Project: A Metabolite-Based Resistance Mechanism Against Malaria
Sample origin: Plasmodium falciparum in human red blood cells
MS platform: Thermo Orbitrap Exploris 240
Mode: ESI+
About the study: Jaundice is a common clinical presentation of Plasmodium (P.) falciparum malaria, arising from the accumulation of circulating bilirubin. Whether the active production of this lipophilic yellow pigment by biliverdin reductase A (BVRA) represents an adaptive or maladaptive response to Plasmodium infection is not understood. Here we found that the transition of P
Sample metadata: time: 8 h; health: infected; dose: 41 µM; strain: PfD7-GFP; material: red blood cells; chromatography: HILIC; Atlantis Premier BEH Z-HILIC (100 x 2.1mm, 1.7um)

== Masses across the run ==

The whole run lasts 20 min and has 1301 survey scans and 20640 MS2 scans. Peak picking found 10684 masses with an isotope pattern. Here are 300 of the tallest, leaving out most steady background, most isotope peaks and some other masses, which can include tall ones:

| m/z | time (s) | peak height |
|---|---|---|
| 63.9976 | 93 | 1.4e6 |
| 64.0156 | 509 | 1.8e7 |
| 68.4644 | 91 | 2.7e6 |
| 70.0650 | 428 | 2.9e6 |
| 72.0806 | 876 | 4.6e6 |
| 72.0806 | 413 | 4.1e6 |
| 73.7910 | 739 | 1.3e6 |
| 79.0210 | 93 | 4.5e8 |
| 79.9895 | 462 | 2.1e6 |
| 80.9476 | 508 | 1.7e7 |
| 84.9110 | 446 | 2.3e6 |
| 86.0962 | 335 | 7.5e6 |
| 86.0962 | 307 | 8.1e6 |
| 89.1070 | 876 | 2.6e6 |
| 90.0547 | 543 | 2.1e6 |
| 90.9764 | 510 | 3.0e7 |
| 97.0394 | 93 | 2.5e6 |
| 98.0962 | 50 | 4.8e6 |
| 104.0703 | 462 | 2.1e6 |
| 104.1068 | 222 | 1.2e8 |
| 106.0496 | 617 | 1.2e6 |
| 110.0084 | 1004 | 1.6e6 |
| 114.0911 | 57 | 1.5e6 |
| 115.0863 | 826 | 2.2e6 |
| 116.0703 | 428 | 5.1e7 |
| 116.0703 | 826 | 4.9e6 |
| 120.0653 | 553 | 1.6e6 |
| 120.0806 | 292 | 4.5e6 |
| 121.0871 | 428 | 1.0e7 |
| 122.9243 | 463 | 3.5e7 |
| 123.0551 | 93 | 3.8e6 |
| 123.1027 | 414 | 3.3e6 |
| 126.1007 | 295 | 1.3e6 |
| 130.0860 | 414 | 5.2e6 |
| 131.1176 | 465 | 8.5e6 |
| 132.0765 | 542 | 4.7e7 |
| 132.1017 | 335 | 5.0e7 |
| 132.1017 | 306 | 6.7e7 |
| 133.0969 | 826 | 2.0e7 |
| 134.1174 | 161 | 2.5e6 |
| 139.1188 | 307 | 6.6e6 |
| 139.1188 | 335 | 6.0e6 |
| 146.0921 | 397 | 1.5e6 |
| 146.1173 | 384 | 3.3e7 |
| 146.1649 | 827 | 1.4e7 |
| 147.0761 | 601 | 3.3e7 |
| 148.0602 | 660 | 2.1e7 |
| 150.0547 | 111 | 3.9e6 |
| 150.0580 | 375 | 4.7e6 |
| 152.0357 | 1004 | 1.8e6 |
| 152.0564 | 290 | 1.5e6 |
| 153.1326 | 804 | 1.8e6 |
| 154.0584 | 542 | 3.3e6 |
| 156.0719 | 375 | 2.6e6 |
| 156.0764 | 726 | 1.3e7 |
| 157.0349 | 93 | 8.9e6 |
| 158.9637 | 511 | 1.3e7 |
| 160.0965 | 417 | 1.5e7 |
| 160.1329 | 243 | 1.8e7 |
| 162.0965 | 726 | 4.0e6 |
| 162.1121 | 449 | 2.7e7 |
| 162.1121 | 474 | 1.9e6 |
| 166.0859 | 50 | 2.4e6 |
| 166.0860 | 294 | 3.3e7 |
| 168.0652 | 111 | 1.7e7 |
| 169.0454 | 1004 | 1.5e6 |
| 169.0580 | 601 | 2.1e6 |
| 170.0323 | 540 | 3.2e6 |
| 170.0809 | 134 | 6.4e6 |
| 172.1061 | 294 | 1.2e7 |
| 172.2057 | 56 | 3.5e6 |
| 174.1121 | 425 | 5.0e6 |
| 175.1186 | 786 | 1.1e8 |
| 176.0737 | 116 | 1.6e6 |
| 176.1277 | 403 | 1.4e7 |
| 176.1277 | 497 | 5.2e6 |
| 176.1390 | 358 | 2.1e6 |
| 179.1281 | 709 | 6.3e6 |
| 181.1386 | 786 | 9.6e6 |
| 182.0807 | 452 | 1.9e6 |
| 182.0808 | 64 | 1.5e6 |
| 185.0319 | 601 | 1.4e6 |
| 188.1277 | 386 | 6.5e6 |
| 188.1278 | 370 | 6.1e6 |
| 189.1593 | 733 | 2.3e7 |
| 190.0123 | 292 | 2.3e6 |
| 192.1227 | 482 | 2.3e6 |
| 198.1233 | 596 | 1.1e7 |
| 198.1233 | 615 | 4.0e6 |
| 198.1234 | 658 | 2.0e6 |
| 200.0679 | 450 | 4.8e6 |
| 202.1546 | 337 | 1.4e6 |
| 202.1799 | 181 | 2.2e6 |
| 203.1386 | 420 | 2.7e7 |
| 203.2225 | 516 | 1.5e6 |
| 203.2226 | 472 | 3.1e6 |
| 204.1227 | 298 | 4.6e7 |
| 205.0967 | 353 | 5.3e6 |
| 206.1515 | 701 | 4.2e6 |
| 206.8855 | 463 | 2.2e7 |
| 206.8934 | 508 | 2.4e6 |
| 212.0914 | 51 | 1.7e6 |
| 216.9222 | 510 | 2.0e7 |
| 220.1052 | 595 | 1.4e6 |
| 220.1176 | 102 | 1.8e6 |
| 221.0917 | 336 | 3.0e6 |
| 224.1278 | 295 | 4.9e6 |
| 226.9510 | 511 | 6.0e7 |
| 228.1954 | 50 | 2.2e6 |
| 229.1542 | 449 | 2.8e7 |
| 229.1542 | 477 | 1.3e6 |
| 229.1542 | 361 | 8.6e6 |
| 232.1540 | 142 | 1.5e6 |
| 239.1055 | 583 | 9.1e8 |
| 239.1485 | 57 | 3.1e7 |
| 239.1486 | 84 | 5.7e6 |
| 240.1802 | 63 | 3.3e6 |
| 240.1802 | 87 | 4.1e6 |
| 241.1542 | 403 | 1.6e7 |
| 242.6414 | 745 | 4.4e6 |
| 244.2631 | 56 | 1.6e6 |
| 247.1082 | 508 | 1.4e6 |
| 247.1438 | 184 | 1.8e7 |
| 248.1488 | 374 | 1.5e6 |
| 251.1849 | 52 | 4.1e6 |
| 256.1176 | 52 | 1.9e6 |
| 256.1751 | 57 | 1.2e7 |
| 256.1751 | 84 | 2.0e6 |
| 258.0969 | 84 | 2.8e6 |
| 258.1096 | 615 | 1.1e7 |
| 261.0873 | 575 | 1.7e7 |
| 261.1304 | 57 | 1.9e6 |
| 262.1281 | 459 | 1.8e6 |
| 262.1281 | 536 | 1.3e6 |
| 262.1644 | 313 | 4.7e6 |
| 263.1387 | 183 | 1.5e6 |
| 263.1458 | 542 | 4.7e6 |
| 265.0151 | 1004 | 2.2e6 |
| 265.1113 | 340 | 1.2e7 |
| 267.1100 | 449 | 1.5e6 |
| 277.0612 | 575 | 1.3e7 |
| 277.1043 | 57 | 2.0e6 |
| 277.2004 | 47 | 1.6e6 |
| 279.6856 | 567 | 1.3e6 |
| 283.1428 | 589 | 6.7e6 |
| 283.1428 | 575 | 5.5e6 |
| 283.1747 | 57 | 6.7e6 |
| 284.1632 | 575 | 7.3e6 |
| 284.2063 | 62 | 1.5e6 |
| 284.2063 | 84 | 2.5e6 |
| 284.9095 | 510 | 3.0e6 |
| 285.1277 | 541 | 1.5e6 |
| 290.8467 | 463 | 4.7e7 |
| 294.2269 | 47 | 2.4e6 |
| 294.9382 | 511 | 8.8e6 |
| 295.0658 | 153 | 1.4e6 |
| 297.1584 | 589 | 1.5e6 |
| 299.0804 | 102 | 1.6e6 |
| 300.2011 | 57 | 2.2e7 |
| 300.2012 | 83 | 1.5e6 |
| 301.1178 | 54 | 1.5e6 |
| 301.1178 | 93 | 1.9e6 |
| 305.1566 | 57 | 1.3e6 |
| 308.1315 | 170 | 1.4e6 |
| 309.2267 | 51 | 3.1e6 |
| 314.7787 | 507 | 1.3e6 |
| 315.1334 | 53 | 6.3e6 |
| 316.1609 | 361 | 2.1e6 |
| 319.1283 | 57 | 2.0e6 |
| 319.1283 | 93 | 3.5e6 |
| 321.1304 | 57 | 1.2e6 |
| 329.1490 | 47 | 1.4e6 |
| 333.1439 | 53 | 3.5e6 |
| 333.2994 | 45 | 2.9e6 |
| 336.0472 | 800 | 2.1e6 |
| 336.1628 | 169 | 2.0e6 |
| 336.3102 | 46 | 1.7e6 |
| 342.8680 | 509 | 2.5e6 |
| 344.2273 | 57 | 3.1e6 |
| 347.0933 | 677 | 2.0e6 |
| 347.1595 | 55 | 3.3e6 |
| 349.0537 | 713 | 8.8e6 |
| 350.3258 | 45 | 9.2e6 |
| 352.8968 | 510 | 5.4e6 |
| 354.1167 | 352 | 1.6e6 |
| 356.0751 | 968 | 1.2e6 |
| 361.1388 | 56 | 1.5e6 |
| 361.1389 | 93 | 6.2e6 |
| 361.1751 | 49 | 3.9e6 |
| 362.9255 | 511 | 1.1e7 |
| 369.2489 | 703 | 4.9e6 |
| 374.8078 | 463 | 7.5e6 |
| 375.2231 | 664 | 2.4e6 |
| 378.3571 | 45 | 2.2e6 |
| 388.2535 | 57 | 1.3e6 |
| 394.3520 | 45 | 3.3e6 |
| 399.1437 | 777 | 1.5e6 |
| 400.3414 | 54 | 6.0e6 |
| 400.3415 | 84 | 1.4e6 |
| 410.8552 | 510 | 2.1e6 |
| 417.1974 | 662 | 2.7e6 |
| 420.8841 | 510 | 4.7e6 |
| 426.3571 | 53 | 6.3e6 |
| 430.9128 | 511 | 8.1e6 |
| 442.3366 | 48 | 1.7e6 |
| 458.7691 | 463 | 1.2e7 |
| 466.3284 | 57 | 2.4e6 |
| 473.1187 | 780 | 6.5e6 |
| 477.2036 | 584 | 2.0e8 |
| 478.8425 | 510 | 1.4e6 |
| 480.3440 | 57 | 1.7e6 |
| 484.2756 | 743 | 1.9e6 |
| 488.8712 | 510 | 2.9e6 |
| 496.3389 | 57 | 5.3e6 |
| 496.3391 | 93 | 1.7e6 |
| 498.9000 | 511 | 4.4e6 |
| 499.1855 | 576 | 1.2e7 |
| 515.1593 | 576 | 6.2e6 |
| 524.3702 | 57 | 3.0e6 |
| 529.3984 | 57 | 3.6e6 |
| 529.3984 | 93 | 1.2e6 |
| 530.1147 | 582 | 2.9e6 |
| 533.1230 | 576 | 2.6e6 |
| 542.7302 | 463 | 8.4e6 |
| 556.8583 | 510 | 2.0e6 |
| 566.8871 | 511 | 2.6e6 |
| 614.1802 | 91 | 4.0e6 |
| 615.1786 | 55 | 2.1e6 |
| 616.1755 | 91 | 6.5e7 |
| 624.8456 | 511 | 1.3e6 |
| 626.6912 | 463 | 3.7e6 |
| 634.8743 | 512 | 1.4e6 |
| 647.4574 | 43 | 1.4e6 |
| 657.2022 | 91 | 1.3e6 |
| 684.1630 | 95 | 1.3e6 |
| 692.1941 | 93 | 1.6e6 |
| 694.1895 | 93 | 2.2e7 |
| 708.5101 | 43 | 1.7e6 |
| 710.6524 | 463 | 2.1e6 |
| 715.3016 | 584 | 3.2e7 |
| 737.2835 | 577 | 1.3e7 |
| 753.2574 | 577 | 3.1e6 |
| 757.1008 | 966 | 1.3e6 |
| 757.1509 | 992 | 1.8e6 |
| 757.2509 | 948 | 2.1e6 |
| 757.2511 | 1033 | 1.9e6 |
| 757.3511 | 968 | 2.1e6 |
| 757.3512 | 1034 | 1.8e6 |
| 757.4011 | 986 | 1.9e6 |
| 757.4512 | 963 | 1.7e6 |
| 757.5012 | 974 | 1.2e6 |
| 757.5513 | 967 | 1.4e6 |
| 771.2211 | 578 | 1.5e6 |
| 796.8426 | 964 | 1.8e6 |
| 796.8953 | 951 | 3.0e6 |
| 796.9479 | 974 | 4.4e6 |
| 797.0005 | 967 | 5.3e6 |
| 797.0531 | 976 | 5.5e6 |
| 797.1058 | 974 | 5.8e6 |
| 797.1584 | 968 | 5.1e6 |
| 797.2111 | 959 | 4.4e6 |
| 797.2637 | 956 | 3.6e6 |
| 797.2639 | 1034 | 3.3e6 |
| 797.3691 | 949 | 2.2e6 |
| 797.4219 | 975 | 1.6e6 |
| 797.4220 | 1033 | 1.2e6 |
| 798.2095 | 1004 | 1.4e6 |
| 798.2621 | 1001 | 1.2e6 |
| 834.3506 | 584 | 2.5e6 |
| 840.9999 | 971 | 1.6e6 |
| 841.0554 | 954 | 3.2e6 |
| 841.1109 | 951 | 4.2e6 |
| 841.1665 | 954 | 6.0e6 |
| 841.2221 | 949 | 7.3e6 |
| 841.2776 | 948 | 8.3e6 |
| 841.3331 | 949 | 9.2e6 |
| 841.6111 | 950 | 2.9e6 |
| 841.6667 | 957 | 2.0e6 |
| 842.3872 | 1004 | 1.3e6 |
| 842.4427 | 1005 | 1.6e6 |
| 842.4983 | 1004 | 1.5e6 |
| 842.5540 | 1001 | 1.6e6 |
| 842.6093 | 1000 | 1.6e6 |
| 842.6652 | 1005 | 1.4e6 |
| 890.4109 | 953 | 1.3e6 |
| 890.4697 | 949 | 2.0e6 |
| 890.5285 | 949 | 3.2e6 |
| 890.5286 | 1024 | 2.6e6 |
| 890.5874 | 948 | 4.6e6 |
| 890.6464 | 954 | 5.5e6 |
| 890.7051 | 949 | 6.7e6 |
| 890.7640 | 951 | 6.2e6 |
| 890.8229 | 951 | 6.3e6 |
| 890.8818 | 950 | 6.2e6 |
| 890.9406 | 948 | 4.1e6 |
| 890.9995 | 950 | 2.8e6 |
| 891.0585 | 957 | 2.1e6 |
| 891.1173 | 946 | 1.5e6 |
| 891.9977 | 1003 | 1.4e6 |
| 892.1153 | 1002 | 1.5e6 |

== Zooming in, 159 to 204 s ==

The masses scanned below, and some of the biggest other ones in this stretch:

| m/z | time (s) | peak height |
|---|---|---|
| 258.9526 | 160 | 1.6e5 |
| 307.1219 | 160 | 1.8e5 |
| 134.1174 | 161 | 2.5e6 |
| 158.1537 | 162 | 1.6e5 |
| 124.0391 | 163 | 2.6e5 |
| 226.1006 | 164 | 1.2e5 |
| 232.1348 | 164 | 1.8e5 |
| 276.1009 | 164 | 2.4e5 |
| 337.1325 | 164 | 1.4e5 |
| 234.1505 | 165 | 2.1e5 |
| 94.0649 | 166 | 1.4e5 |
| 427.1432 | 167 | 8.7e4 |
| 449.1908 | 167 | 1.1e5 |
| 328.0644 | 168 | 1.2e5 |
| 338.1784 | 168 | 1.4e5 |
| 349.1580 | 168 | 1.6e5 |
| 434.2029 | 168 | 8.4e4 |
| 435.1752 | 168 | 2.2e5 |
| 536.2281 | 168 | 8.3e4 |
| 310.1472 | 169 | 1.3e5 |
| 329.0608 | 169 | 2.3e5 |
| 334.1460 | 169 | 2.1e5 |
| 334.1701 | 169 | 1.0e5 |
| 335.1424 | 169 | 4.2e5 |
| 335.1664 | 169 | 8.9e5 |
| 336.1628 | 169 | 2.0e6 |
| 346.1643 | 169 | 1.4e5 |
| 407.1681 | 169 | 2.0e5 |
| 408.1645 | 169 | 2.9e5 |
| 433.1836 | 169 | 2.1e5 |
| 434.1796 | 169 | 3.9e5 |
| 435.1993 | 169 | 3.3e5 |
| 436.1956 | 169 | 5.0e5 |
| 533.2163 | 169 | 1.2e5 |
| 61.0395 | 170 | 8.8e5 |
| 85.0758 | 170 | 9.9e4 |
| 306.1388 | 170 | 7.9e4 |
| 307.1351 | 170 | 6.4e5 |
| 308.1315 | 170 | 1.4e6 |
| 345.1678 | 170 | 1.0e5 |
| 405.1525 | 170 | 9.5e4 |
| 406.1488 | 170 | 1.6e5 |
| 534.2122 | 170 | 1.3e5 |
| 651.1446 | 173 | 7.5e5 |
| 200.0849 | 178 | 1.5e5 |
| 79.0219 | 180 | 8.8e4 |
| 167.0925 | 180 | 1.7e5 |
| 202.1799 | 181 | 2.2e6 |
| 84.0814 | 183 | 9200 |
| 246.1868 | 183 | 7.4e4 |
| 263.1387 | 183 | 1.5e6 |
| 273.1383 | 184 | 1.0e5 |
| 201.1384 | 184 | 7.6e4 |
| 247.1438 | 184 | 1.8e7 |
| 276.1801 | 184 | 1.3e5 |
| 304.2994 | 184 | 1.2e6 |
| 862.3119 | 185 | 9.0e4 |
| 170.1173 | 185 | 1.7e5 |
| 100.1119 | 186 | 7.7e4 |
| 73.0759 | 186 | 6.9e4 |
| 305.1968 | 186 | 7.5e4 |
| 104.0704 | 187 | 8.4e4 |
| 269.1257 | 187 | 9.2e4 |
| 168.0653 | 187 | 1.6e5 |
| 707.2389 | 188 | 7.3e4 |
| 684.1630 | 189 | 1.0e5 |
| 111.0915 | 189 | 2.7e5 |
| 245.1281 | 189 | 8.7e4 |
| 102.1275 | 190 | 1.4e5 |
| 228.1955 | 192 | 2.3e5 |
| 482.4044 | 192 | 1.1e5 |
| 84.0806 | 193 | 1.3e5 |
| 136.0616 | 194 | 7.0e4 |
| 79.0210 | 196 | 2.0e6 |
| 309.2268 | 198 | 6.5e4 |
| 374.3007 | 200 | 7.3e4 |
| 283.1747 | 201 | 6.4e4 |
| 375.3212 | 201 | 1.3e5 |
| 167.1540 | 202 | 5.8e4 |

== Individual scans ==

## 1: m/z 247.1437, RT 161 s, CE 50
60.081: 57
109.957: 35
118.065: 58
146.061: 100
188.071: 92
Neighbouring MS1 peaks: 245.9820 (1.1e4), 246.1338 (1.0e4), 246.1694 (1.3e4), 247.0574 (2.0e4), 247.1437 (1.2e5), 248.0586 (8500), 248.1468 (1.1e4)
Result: Composition C14H19N2O2+; not identified further.
Assigned peaks:
m/z 188.071 C11H10NO2+
m/z 146.061 C9H8NO+
m/z 118.065 C8H8N+
m/z 60.081 C3H10N+

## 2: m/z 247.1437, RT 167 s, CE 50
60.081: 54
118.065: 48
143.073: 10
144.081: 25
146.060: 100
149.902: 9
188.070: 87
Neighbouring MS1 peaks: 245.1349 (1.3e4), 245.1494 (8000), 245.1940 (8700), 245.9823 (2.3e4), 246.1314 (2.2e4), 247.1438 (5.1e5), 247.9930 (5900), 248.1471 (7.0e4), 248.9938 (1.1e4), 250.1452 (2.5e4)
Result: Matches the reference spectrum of Hypaphorine. Formula C14H18N2O2, ion [M+H]+, structure C[N+](C)(C)C(Cc1c[nH]c2ccccc12)C(=O)[O-]. Isomers are not excluded. (Organic acids and derivatives > Carboxylic acids and derivatives).
Assigned peaks:
m/z 188.070 C11H10NO2+
m/z 146.060 C9H8NO+
m/z 144.081 C10H10N+
m/z 118.065 C8H8N+
m/z 60.081 C3H10N+ protonated trimethylamine

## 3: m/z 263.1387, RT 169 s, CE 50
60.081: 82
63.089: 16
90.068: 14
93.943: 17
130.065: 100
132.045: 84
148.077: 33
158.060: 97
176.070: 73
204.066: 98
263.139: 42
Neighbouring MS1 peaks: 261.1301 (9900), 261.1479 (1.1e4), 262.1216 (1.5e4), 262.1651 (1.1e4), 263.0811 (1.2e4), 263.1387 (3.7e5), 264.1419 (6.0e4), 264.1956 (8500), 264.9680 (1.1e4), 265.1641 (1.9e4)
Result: Composition C14H19N2O3+; not identified further.
Assigned peaks:
m/z 263.139 C14H19N2O3+ precursor
m/z 204.066 C11H10NO3+
m/z 176.070 C10H10NO2+
m/z 158.060 C10H8NO+
m/z 132.045 C8H6NO+
m/z 130.065 C9H8N+
m/z 60.081 C3H10N+

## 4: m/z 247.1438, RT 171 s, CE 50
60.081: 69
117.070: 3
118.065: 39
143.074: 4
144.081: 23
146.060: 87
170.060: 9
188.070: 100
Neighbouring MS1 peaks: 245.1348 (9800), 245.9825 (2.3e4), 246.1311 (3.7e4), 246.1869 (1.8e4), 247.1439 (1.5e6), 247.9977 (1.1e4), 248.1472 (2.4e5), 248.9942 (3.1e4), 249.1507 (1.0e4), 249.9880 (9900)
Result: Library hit: Hypaphorine; C14H18N2O2; [M+H]+; C[N+](C)(C)C(Cc1c[nH]c2ccccc12)C(=O)[O-]. (Organic acids and derivatives > Carboxylic acids and derivatives).
Assigned peaks:
m/z 188.070 C11H10NO2+
m/z 170.060 C11H8NO+
m/z 146.060 C9H8NO+
m/z 144.081 C10H10N+
m/z 118.065 C8H8N+
m/z 117.070 C9H9+
m/z 60.081 C3H10N+ protonated trimethylamine

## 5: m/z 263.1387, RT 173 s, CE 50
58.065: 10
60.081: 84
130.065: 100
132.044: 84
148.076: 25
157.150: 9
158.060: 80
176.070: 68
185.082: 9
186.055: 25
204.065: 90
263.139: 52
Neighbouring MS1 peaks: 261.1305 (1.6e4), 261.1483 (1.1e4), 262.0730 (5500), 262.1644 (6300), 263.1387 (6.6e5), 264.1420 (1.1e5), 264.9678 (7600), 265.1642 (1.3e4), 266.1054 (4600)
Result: Composition C14H19N2O3+; not identified further.
Assigned peaks:
m/z 263.139 C14H19N2O3+ precursor
m/z 204.065 C11H10NO3+
m/z 186.055 C11H8NO2+
m/z 176.070 C10H10NO2+
m/z 158.060 C10H8NO+
m/z 148.076 C9H10NO+
m/z 132.044 C8H6NO+
m/z 130.065 C9H8N+
m/z 60.081 C3H10N+
m/z 58.065 C3H8N+

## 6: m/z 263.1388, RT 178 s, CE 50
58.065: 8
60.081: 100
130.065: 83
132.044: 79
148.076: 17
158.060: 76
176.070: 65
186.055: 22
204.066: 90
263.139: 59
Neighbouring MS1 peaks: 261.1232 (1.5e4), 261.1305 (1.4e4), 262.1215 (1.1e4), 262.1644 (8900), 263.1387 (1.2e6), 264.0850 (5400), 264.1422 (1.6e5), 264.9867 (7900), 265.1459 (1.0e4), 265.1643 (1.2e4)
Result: Composition C14H19N2O3+; not identified further.
Assigned peaks:
m/z 263.139 C14H19N2O3+ precursor
m/z 204.066 C11H10NO3+
m/z 186.055 C11H8NO2+
m/z 176.070 C10H10NO2+
m/z 158.060 C10H8NO+
m/z 148.076 C9H10NO+
m/z 132.044 C8H6NO+
m/z 130.065 C9H8N+
m/z 60.081 C3H10N+
m/z 58.065 C3H8N+

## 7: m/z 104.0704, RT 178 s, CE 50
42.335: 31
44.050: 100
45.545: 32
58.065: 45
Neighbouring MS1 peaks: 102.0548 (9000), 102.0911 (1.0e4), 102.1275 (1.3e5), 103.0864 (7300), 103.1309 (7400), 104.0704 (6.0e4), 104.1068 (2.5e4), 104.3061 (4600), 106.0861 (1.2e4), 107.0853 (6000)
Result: Likely formula C4H9NO2 ([M+H]+, ion C4H10NO2+).
Assigned peaks:
m/z 58.065 C3H8N+
m/z 44.050 C2H6N+

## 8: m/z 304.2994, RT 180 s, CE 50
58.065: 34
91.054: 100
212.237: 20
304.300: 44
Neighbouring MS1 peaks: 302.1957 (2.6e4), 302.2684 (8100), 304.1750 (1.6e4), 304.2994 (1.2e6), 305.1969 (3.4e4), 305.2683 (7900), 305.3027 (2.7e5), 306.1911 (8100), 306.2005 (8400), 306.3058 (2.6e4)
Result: Benzododecinium, CCCCCCCCCCCC[N+](C)(C)Cc1ccccc1 or a close isomer (C21H38N, [M]+). Likely class: Benzene and substituted derivatives.
Assigned peaks:
m/z 304.300 C21H38N+ precursor
m/z 212.237 C14H30N+
m/z 91.054 C7H7+
m/z 58.065 C3H8N+

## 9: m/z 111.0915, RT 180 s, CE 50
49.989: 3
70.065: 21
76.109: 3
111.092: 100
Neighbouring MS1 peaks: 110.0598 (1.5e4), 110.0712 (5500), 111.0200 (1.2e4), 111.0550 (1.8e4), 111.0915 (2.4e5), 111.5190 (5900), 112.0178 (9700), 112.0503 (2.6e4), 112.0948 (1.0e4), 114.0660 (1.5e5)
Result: Composition C6H11N2+; not identified further.
Assigned peaks:
m/z 111.092 C6H11N2+ precursor
m/z 70.065 C4H8N+

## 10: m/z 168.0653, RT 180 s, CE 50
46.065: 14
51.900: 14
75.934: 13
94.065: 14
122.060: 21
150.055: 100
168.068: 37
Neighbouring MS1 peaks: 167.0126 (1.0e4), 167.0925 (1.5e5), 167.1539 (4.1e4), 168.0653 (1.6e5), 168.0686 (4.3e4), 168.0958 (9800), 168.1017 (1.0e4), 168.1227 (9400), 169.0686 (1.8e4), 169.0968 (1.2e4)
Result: Likely formula C8H9NO3 ([M+H]+, ion C8H10NO3+). Likely class: Pyridines and derivatives.
Chance of each structure for C8H9NO3 [M+H]+:
Pyridoxal, Cc1ncc(CO)c(C=O)c1O (0.15)
not listed (0.85)
Assigned peaks:
m/z 150.055 C8H8NO2+
m/z 122.060 C7H8NO+
m/z 94.065 C6H8N+

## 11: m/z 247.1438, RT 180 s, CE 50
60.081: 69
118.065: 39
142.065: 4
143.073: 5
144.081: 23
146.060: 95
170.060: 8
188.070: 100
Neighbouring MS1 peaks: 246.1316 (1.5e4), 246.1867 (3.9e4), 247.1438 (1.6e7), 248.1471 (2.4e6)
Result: Putatively Hypaphorine (C14H18N2O2, [M+H]+): C[N+](C)(C)C(Cc1c[nH]c2ccccc12)C(=O)[O-] Regioisomers cannot be ruled out by MS2. Class: Organic acids and derivatives > Carboxylic acids and derivatives.
Assigned peaks:
m/z 188.070 C11H10NO2+
m/z 170.060 C11H8NO+
m/z 146.060 C9H8NO+
m/z 144.081 C10H10N+
m/z 142.065 C10H8N+
m/z 118.065 C8H8N+
m/z 60.081 C3H10N+ protonated trimethylamine

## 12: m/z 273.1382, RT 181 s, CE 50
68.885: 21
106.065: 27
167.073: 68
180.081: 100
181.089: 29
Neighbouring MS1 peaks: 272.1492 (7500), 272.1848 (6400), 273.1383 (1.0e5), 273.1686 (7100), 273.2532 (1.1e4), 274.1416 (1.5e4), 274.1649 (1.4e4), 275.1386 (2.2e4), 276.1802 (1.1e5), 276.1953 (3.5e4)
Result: Composition C19H17N2+; not identified further.
Chance of each structure for C19H16N2 [M+H]+:
9-(2-pyridin-2-ylethyl)carbazole, c1ccc(CCn2c3ccccc3c3ccccc32)nc1 (0.08)
9-(2-pyridin-4-ylethyl)carbazole, c1ccc2c(c1)c1ccccc1n2CCc1ccncc1 (0.06)
not listed (0.86)
Assigned peaks:
m/z 181.089 C13H11N+•
m/z 180.081 C13H10N+
m/z 167.073 C12H9N+•
m/z 106.065 C7H8N+

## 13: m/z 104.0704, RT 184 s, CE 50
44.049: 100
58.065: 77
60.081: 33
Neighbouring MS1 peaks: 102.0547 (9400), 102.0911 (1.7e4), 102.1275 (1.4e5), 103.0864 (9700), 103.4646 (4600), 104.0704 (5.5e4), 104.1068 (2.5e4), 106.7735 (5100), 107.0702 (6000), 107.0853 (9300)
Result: Likely formula C4H9NO2 ([M+H]+, ion C4H10NO2+).
Assigned peaks:
m/z 60.081 C3H10N+
m/z 58.065 C3H8N+
m/z 44.049 C2H6N+

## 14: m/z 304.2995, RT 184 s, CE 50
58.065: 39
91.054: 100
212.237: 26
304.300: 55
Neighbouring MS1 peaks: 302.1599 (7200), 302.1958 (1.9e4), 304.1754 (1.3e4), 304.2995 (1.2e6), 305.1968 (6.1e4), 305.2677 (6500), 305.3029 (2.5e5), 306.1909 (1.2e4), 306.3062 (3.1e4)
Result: Composition C21H38N+; not identified further. Likely class: Benzene and substituted derivatives.
Assigned peaks:
m/z 304.300 C21H38N+ precursor
m/z 212.237 C14H30N+
m/z 91.054 C7H7+
m/z 58.065 C3H8N+

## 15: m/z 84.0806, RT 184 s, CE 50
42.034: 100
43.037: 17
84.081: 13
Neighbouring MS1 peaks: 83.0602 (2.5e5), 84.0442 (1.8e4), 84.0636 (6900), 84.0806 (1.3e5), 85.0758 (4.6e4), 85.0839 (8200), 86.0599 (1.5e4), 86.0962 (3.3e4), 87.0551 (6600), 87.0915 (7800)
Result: Composition C5H10N+; not identified further. Possibly formed in the source.
Assigned peaks:
m/z 84.081 C5H10N+ precursor
m/z 42.034 C2H4N+

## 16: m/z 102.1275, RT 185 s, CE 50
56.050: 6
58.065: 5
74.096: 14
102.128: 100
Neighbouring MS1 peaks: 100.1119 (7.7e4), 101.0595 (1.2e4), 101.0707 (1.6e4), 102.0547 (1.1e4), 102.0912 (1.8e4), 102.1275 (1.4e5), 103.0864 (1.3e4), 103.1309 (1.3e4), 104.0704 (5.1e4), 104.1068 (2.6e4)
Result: Likely formula C6H15N ([M+H]+, ion C6H16N+). Likely class: Organonitrogen compounds.
Chance of each structure for C6H15N [M+H]+:
Triethylamine, CCN(CC)CC (0.45)
not listed (0.55)
Assigned peaks:
m/z 102.128 C6H16N+ precursor
m/z 74.096 C4H12N+
m/z 58.065 C3H8N+

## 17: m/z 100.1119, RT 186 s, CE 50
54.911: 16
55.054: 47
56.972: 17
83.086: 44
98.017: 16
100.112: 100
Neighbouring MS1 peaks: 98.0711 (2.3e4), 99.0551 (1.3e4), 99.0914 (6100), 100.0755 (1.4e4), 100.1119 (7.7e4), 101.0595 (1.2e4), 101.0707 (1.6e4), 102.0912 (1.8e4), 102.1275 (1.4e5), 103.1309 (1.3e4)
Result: Composition C6H14N+; not identified further.
Assigned peaks:
m/z 100.112 C6H14N+ precursor
m/z 83.086 C6H11+
m/z 55.054 C4H7+

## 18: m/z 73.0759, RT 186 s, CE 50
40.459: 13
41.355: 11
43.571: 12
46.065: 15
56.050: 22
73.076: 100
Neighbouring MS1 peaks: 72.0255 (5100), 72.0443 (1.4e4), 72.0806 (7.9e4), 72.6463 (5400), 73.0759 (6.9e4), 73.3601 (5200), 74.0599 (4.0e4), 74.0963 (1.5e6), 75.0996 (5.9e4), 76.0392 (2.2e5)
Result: Likely formula C3H8N2 ([M+H]+, ion C3H9N2+).
Assigned peaks:
m/z 73.076 C3H9N2+ precursor
m/z 56.050 C3H6N+
m/z 46.065 C2H8N+

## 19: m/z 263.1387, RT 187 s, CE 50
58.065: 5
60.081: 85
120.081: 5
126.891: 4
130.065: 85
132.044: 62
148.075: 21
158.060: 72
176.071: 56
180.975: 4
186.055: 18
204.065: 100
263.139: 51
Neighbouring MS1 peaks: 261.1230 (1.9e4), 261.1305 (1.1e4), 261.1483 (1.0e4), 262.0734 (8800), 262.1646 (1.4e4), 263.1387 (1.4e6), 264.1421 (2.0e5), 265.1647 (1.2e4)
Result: Composition C14H19N2O3+; not identified further.
Assigned peaks:
m/z 263.139 C14H19N2O3+ precursor
m/z 204.065 C11H10NO3+
m/z 186.055 C11H8NO2+
m/z 176.071 C10H10NO2+
m/z 158.060 C10H8NO+
m/z 148.075 C9H10NO+
m/z 132.044 C8H6NO+
m/z 130.065 C9H8N+
m/z 120.081 C8H10N+
m/z 60.081 C3H10N+
m/z 58.065 C3H8N+

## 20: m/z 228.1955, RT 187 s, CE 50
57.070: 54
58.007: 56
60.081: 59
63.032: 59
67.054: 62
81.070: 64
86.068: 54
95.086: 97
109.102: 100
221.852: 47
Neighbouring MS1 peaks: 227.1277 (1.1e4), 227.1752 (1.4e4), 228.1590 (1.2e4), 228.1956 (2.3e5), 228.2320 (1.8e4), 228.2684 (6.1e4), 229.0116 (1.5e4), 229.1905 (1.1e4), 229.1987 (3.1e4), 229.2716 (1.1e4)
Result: Composition C13H26NO2+; not identified further.
Assigned peaks:
m/z 109.102 C8H13+
m/z 95.086 C7H11+
m/z 81.070 C6H9+
m/z 67.054 C5H7+
m/z 60.081 C3H10N+
m/z 57.070 C4H9+

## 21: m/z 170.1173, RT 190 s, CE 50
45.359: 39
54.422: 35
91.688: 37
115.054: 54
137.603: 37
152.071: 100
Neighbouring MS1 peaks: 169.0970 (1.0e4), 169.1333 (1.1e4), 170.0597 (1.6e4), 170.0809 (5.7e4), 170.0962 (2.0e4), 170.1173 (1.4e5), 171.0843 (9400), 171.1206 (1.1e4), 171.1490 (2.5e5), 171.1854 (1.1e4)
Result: Ion formula probably C9H16NO2+. Some main peaks are unassigned, so the spectrum may be mixed.

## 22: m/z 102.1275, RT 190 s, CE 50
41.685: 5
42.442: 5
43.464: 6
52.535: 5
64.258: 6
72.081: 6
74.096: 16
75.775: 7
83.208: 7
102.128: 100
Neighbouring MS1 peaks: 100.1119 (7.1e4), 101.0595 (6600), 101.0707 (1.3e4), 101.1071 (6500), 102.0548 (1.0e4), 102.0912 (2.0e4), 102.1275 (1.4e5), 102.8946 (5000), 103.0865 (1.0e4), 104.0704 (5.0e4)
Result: Composition C6H16N+; not identified further. This scan alone may not settle the call.

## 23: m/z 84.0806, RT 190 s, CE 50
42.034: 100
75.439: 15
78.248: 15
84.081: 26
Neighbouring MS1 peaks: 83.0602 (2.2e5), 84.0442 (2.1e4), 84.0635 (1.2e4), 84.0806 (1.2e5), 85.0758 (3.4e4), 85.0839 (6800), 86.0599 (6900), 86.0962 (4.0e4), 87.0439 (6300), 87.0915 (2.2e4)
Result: Likely formula C5H9N ([M+H]+, ion C5H10N+). This scan alone may not settle the call.
Chance of each structure for C5H9N [M+H]+:
Pentanenitrile, CCCCC#N (0.13)
not listed (0.87)
Assigned peaks:
m/z 84.081 C5H10N+ precursor
m/z 42.034 C2H4N+

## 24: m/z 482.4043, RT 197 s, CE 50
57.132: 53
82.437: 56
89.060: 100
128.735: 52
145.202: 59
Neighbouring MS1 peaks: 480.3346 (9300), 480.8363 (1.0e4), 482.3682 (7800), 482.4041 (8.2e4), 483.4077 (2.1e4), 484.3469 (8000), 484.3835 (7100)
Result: Composition C25H56NO7+; not identified further. This scan alone may not settle the call. Some main peaks are unassigned, so the spectrum may be mixed.

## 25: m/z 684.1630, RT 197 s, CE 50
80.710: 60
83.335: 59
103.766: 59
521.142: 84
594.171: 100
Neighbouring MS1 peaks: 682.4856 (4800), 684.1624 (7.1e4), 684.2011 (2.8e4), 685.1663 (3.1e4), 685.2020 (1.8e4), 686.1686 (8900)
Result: Reads as siloxane background ion. This scan alone may not settle the call.

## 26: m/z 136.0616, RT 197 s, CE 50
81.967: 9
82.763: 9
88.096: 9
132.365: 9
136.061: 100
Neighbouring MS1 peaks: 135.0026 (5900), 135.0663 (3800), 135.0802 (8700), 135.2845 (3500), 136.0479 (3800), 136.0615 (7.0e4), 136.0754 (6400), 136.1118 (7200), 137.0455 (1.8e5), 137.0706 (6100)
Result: Composition C5H6N5+; not identified further. This scan alone may not settle the call.

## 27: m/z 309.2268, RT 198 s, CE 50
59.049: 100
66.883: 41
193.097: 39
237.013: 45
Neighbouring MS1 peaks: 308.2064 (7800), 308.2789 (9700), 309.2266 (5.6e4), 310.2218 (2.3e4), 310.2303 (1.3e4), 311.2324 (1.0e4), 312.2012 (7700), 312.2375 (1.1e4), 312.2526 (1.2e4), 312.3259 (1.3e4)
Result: Ion formula probably C15H33O6+. This scan alone may not settle the call. Some main peaks are unassigned, so the spectrum may be mixed.

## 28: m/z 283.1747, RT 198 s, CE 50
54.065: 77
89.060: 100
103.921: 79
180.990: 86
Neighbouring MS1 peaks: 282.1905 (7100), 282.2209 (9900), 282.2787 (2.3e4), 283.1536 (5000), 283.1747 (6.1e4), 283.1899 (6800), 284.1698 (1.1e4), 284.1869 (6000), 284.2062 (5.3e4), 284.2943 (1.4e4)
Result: [M+H]+ of C12H26O7; a weak lead is Hexaethylene glycol, OCCOCCOCCOCCOCCOCCO or something close to it. Some main peaks are unassigned, so the spectrum may be mixed.

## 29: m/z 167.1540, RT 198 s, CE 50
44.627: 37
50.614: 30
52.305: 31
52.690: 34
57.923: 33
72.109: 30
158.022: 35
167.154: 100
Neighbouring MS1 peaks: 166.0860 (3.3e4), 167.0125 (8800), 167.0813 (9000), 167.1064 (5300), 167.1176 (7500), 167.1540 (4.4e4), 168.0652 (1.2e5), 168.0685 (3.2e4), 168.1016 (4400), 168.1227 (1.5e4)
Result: Ion formula probably C10H19N2+. This scan alone may not settle the call. Some main peaks are unassigned, so the spectrum may be mixed.

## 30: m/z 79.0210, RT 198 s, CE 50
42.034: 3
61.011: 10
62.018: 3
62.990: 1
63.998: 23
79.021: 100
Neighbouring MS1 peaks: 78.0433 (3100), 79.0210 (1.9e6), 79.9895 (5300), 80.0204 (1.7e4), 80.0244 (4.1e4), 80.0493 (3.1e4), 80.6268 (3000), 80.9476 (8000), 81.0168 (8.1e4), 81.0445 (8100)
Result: [M+H]+ of C2H6OS, probably Dimethyl sulfoxide, C[S+](C)[O-].
Chance of each structure for C2H6OS [M+H]+:
Dimethyl sulfoxide, C[S+](C)[O-] (0.77)
not listed (0.23)
Assigned peaks:
m/z 79.021 C2H7OS+ precursor
m/z 62.990 CH3OS+
m/z 61.011 C2H5S+

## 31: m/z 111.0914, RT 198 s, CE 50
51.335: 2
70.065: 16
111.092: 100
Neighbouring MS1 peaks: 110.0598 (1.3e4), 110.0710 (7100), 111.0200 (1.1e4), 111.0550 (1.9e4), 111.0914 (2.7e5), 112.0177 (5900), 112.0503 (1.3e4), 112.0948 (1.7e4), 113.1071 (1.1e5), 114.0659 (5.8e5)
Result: Composition C6H11N2+; not identified further. This scan alone may not settle the call.
Assigned peaks:
m/z 111.092 C6H11N2+ precursor
m/z 70.065 C4H8N+

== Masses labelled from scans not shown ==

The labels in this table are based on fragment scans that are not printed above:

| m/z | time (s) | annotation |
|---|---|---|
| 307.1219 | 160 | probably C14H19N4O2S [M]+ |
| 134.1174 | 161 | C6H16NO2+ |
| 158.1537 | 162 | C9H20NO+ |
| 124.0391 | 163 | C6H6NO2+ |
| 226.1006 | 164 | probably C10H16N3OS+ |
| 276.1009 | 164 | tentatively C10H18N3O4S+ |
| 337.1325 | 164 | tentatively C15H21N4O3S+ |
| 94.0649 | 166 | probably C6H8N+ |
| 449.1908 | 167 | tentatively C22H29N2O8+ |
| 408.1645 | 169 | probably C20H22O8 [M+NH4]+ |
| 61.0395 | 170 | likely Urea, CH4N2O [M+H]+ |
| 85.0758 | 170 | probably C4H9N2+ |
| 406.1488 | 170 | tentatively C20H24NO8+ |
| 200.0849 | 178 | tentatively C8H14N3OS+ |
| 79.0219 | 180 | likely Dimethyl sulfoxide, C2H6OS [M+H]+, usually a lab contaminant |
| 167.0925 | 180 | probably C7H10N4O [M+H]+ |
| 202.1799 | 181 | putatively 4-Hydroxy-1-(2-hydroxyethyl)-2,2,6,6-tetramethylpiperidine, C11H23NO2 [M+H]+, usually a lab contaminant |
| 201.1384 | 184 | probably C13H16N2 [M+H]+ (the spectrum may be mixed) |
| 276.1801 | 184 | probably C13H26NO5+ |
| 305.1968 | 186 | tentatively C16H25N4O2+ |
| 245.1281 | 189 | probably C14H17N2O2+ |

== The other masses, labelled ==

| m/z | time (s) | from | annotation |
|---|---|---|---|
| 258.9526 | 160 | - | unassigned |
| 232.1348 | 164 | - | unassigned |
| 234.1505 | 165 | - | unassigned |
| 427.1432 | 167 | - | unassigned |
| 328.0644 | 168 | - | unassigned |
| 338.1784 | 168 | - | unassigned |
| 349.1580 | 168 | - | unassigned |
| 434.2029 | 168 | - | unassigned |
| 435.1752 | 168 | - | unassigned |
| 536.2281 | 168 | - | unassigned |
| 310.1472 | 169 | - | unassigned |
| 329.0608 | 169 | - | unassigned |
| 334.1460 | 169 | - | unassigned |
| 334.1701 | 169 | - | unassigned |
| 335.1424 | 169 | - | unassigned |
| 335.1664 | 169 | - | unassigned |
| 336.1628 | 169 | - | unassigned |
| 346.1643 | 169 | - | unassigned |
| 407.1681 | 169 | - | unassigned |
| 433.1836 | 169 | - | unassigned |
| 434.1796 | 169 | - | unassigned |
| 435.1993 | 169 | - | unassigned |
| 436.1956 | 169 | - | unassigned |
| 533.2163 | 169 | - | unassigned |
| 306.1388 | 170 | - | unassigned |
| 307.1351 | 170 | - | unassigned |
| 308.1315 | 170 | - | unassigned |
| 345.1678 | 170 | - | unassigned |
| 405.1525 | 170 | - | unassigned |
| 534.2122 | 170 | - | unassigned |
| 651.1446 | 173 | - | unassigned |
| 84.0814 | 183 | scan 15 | C5H10N+ |
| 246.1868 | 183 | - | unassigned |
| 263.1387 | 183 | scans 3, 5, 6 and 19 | C14H19N2O3+ |
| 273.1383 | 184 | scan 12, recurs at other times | C19H17N2+ (perhaps background, or a peak's tail) |
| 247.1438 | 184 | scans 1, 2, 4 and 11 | putatively Hypaphorine, C14H18N2O2 [M+H]+ |
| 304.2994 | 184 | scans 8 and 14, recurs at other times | Benzododecinium or an isomer, C21H38N [M]+, usually a lab contaminant (perhaps background, or a peak's tail) |
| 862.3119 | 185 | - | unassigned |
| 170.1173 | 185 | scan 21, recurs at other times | tentatively C9H16NO2+ (the spectrum may be mixed) (perhaps background, or a peak's tail) |
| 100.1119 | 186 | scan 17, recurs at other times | C6H14N+ (perhaps background, or a peak's tail) |
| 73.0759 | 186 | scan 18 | probably C3H8N2 [M+H]+ |
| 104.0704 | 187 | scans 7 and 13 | probably C4H9NO2 [M+H]+ |
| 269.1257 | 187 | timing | probably [M+Na]+ of the molecule that gives 247.1438 (putatively Hypaphorine) |
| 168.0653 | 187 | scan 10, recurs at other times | probably C8H9NO3 [M+H]+ (perhaps background, or a peak's tail) |
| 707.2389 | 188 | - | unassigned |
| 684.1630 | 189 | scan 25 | probably a siloxane background ion |
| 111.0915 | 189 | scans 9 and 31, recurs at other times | C6H11N2+ (perhaps background, or a peak's tail) |
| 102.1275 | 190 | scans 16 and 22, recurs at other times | probably C6H15N [M+H]+ (perhaps background, or a peak's tail) |
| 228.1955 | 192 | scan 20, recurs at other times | C13H26NO2+ (perhaps background, or a peak's tail) |
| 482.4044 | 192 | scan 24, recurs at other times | probably C25H56NO7+ (the spectrum may be mixed) (perhaps background, or a peak's tail) |
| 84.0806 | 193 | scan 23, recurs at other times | probably C5H9N [M+H]+ (perhaps background, or a peak's tail) |
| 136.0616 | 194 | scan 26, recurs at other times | probably C5H6N5+ (perhaps background, or a peak's tail) |
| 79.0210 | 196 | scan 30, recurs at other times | likely Dimethyl sulfoxide, C2H6OS [M+H]+, usually a lab contaminant (perhaps background, or a peak's tail) |
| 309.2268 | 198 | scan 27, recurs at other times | tentatively C15H33O6+ (the spectrum may be mixed) (perhaps background, or a peak's tail) |
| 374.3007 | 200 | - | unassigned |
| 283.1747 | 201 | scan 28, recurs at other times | tentatively Hexaethylene glycol or an isomer, C12H26O7 [M+H]+ (the spectrum may be mixed), usually a lab contaminant (perhaps background, or a peak's tail) |
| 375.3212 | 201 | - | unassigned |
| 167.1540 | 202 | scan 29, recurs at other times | tentatively C10H19N2+ (the spectrum may be mixed) (perhaps background, or a peak's tail) |

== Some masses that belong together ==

- At 184 s, 2 masses probably come from one molecule, putatively Hypaphorine (C14H18N2O2): 247.1438 [M+H]+ and 269.1257 [M+Na]+.